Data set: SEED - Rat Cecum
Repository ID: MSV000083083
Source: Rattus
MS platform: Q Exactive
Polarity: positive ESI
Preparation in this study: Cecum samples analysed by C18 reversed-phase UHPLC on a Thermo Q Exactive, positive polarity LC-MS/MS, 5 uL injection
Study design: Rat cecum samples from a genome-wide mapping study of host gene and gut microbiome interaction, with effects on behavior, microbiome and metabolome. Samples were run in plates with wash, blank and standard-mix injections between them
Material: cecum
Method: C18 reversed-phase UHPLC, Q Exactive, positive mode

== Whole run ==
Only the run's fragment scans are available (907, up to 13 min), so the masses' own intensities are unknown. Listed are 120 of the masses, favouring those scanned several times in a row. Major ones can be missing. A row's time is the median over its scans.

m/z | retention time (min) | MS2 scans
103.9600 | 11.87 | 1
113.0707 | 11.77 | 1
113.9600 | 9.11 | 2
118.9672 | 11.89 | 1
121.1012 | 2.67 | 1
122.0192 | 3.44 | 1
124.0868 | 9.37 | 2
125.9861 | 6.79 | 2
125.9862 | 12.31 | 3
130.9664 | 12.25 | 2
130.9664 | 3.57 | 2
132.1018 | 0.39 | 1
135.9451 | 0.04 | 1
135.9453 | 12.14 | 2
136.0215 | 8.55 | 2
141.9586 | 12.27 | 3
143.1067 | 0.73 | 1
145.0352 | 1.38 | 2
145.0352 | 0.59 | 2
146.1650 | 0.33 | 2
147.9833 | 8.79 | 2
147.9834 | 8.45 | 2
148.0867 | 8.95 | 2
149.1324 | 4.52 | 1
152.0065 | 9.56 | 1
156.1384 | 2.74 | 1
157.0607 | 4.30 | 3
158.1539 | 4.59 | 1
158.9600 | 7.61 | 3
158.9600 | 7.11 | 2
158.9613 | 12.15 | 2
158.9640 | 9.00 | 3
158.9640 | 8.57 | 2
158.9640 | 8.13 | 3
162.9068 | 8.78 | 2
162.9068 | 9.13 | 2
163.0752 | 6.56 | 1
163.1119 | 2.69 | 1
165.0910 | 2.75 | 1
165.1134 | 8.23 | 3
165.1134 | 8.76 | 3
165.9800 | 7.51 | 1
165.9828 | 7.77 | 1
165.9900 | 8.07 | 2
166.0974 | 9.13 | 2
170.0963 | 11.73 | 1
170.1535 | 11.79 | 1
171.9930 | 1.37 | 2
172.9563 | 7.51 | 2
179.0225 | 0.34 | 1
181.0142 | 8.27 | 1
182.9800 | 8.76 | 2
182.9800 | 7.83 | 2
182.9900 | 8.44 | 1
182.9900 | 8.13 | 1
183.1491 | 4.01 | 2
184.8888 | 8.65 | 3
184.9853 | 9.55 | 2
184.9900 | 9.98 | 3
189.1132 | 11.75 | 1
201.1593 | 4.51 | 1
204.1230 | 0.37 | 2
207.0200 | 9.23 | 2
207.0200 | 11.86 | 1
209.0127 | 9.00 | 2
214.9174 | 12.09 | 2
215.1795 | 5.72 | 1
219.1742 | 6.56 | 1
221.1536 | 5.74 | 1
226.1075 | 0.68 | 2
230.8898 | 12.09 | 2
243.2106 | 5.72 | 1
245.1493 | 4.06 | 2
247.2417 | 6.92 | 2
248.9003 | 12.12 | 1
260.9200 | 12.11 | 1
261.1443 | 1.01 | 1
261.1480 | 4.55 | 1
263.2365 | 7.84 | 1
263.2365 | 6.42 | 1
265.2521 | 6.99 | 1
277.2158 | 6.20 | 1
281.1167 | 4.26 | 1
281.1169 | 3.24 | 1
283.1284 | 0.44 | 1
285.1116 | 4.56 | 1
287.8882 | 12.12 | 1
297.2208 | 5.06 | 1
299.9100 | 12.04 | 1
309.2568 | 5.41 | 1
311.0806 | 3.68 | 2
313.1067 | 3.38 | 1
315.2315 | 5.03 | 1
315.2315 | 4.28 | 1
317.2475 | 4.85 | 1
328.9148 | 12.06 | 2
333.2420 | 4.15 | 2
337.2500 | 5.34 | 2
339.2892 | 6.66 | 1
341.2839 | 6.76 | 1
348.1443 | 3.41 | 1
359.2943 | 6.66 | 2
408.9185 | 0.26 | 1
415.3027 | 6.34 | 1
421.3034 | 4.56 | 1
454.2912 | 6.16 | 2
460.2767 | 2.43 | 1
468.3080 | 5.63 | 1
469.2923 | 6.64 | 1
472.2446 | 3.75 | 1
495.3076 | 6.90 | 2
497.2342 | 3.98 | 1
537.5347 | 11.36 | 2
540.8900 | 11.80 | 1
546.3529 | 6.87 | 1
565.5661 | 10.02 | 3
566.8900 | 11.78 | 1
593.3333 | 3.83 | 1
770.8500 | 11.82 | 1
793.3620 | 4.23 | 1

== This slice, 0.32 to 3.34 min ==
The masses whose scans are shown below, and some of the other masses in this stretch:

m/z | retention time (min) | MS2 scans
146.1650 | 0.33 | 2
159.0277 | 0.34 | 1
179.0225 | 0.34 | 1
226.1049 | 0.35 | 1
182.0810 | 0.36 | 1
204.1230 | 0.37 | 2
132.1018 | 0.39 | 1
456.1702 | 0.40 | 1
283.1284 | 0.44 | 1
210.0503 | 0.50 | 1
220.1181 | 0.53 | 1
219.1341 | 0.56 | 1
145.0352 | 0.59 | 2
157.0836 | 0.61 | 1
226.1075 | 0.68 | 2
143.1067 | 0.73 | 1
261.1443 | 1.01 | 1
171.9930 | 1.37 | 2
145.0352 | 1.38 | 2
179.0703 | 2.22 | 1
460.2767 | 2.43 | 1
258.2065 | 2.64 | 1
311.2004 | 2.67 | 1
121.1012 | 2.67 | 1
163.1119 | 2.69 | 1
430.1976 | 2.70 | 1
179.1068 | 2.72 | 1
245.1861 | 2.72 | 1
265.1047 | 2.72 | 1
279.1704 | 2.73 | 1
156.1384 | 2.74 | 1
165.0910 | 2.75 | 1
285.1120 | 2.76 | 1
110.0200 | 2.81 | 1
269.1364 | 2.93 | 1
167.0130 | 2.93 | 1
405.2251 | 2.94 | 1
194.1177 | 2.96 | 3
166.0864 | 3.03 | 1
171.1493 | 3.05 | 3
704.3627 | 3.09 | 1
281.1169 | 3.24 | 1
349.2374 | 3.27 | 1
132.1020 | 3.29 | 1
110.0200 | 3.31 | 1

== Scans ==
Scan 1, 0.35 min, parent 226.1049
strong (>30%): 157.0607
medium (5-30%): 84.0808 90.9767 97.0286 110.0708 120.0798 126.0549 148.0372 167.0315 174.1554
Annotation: Composition C9H17NNaO4+; not identified further. This ion alone may not settle the call.

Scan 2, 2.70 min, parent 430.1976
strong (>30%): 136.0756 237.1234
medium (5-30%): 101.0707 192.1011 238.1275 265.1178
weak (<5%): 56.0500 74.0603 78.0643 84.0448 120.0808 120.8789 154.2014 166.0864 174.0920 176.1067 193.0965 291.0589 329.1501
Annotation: [M+H]+ of C22H27N3O6; probably Thr-Tyr-Phe, CC(O)C(N)C(=O)NC(Cc1ccc(O)cc1)C(=O)NC(Cc1ccccc1)C(=O)O or a near isomer. Confidence 0.74.
Peaks:
m/z 74.0603 C3H8NO+
m/z 101.0707 C4H9N2O+
m/z 136.0756 C8H10NO+
m/z 174.0920 C11H12NO+
m/z 192.1011 C11H14NO2+
m/z 193.0965 C10H13N2O2+
m/z 237.1234 C12H17N2O3+
m/z 265.1178 C13H17N2O4+

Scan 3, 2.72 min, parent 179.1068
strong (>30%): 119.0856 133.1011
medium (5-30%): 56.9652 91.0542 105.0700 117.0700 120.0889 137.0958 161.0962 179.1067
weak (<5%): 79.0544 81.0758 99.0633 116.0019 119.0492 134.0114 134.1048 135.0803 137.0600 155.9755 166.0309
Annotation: C11H15O2+; most likely C11H14O2 as [M+H]+. No structure assigned. Confidence 0.78.
Peaks:
m/z 91.0542 C7H7+
m/z 105.0700 C8H9+
m/z 117.0700 C9H9+
m/z 119.0856 C9H11+
m/z 133.1011 C10H13+
m/z 137.0958 C9H13O+
m/z 161.0962 C11H13O+
m/z 179.1067 C11H15O2+ (precursor)

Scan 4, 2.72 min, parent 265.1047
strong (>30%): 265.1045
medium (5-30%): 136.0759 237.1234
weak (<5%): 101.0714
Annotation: Ion formula probably C12H18NaO5+. This ion alone may not settle the call.

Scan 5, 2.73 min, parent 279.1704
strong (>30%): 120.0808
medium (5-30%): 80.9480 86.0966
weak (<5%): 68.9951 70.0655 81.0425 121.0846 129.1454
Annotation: Tentatively H-Phe-Leu-OH, CC(C)CC(NC(=O)C(N)Cc1ccccc1)C(=O)O or a related isomer (C15H22N2O3, [M+H]+). Confidence 0.54. Likely class: Carboxylic acids and derivatives.
Peaks:
m/z 70.0655 C4H8N+
m/z 86.0966 C5H12N+
m/z 120.0808 C8H10N+

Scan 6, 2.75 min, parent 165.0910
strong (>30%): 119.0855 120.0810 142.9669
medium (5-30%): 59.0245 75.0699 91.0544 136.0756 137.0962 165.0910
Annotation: Mass differences fit CO to 137.0962, CH2O2 to 119.0855. Low-mass fragments fit 137.0962 C9H13O+, 136.0756 C8H10NO+, 120.0810 C8H10N+, 119.0855 C9H11+, 91.0544 C7H7+.

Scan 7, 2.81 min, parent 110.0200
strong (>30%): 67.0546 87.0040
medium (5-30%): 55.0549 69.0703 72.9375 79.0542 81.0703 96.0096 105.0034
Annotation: Likely inorganic or metal-containing ion. This scan alone may not settle the call. Confidence 0.90.

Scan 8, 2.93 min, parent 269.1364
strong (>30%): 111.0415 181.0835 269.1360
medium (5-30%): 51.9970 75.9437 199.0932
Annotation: Ion formula probably C12H22NaO5+. Confidence 0.69.
Peaks:
m/z 111.0415 C4H8NaO2+
m/z 181.0835 C8H14NaO3+
m/z 199.0932 C8H16NaO4+
m/z 269.1360 C12H22NaO5+ (precursor)

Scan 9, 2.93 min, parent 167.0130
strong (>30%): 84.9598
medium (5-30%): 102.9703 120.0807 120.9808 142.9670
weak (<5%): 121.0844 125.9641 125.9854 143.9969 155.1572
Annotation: Reads as calcium adduct ion (CaC5H7N2O2+). Confidence 0.86.

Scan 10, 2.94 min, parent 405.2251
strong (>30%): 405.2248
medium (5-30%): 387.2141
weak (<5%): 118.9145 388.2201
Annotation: Ion formula probably C21H34NaO6+. Confidence 0.88.
Peaks:
m/z 387.2141 C21H32NaO5+
m/z 405.2248 C21H34NaO6+ (precursor)
Structure candidates for C21H34O6 [M+Na]+, most likely first:
Bicycloalternarene B, CC(=CCCC(C)(O)C1CC2=C(CCC(O)C2=O)O1)CCC(O)C(C)(C)O 12%
Bicycloalternarene A, CC(C)=CCCC(C)(O)C(O)CCC(C)(O)C1CC2=C(CCC(O)C2=O)O1 6%
Stemphyloxin I, CCC(CO)C1C(C)(O)C(=O)C2CC(C)(O)CC(C)C2C1(C)C(=O)C=CO 5%
other 77%

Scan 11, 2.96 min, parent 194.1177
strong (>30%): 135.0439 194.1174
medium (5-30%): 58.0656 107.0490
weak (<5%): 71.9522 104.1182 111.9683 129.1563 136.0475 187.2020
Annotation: Tentatively (4-carboxyphenyl)methyl-trimethylazanium, C[N+](C)(C)Cc1ccc(C(=O)O)cc1 (C11H16NO2, [M]+). Confidence 0.57.
Peaks:
m/z 58.0656 C3H8N+
m/z 107.0490 C7H7O+
m/z 135.0439 C8H7O2+
m/z 194.1174 C11H16NO2+ (precursor)
Structure candidates for C11H16NO2 [M]+, most likely first:
(4-carboxyphenyl)methyl-trimethylazanium, C[N+](C)(C)Cc1ccc(C(=O)O)cc1 57%
(3-carboxyphenyl)methyl-trimethylazanium, C[N+](C)(C)Cc1cccc(C(=O)O)c1 6%
other 37%

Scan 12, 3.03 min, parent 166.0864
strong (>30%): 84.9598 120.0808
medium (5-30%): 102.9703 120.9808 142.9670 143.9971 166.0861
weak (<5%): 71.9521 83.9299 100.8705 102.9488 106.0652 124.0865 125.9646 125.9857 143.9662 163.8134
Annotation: Composition C9H12NO2+; not identified further. Some main peaks are unassigned, so the spectrum may be mixed.

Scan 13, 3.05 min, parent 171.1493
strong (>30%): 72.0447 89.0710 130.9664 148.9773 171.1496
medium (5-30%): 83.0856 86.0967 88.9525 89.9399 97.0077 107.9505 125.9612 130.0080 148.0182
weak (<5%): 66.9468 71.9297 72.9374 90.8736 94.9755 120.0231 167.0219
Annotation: Ion formula probably C9H19N2O+. Some main peaks are unassigned, so the spectrum may be mixed.

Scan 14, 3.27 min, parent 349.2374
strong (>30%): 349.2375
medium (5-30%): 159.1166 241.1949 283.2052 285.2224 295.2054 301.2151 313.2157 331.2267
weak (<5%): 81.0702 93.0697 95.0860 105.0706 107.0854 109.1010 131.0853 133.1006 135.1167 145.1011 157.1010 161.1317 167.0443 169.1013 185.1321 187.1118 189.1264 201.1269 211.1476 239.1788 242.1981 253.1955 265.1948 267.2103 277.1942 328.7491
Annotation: Tentatively Alfadolone, CC12CC(=O)C3C(CCC4CC(O)CCC43C)C1CCC2C(=O)CO (C21H32O4, [M+H]+). Confidence 0.60.
Peaks:
m/z 81.0702 C6H9+
m/z 93.0697 C7H9+
m/z 95.0860 C7H11+
m/z 105.0706 C8H9+
m/z 107.0854 C8H11+
m/z 109.1010 C8H13+
m/z 131.0853 C10H11+
m/z 133.1006 C10H13+
m/z 135.1167 C10H15+
m/z 145.1011 C11H13+
m/z 157.1010 C12H13+
m/z 159.1166 C12H15+
m/z 161.1317 C12H17+
m/z 169.1013 C13H13+
m/z 185.1321 C14H17+
m/z 187.1118 C13H15O+
m/z 201.1269 C14H17O+
m/z 239.1788 C18H23+
m/z 241.1949 C18H25+
m/z 253.1955 C19H25+
m/z 265.1948 C20H25+
m/z 267.2103 C20H27+
m/z 277.1942 C21H25+
m/z 283.2052 C20H27O+
m/z 295.2054 C21H27O+
m/z 301.2151 C20H29O2+
m/z 313.2157 C21H29O2+
m/z 331.2267 C21H31O3+
m/z 349.2375 C21H33O4+ (precursor)
Structure candidates for C21H32O4 [M+H]+, most likely first:
Alfadolone, CC12CC(=O)C3C(CCC4CC(O)CCC43C)C1CCC2C(=O)CO 60%
CC(=O)C1(O)CCC2C3CCC4CC(O)CCC4(C)C3C(=O)CC21C 7%
CC12CCCCC1CCC1C2C2CC3(C(O)O2)C(C(=O)CO)CCC13 5%
CC12CCC(O)CC1CCC1C2C(=O)CC2(C)C1CCC(=O)C2(C)O 4%
other 24%

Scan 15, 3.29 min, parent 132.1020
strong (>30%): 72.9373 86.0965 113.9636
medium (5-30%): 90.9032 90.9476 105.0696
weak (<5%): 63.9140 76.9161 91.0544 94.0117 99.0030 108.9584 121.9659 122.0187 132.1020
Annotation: C6H14NO2+; most likely C6H13NO2 as [M+H]+. No structure assigned. Some main peaks are unassigned, so the spectrum may be mixed.

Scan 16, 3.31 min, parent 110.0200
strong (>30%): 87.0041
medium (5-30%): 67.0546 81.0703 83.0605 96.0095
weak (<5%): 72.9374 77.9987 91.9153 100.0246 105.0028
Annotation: Likely inorganic or metal-containing ion. This scan alone may not settle the call. Confidence 0.90.

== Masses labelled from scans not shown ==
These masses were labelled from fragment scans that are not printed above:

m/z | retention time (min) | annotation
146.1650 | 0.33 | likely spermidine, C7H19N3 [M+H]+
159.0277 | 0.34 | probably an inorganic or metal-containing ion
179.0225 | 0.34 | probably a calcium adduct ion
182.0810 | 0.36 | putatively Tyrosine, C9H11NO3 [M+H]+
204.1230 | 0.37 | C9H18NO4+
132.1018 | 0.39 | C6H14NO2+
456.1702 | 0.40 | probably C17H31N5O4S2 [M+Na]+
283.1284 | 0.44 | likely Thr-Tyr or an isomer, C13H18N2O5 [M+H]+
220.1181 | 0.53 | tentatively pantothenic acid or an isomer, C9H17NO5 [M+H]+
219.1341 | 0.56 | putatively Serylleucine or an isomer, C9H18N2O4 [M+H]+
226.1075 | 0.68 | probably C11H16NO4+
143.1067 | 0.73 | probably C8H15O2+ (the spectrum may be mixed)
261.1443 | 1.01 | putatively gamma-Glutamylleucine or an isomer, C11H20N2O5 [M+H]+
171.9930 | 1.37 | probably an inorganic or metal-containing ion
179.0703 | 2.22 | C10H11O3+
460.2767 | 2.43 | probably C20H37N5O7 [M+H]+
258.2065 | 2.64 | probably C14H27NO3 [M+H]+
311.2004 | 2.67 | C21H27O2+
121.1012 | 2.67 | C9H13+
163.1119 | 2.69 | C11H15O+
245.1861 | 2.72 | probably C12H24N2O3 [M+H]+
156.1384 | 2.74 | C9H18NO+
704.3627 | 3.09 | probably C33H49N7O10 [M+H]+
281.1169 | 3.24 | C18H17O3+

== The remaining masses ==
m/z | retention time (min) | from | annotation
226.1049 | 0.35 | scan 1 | probably C9H17NNaO4+
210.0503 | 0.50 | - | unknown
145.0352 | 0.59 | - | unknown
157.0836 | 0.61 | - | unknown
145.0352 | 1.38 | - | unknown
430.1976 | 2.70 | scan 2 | likely Thr-Tyr-Phe or an isomer, C22H27N3O6 [M+H]+
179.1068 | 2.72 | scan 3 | probably C11H14O2 [M+H]+
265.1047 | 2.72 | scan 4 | tentatively C12H18NaO5+
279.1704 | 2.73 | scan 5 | tentatively H-Phe-Leu-OH or an isomer, C15H22N2O3 [M+H]+
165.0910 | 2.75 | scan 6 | unknown
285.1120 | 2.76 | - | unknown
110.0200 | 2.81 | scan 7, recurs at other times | probably an inorganic or metal-containing ion (perhaps background, or a peak's tail)
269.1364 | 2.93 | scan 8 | tentatively C12H22NaO5+
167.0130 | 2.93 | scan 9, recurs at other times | probably a calcium adduct ion (perhaps background, or a peak's tail)
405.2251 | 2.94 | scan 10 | tentatively C21H34NaO6+
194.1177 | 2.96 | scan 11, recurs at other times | tentatively (4-carboxyphenyl)methyl-trimethylazanium, C11H16NO2 [M]+, usually a lab contaminant (perhaps background, or a peak's tail)
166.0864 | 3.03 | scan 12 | probably C9H12NO2+ (the spectrum may be mixed)
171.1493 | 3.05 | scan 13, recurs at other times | tentatively C9H19N2O+ (the spectrum may be mixed) (perhaps background, or a peak's tail)
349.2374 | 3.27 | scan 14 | tentatively Alfadolone, C21H32O4 [M+H]+
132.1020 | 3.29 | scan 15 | probably C6H13NO2 [M+H]+ (the spectrum may be mixed)
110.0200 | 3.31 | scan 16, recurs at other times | probably an inorganic or metal-containing ion (perhaps background, or a peak's tail)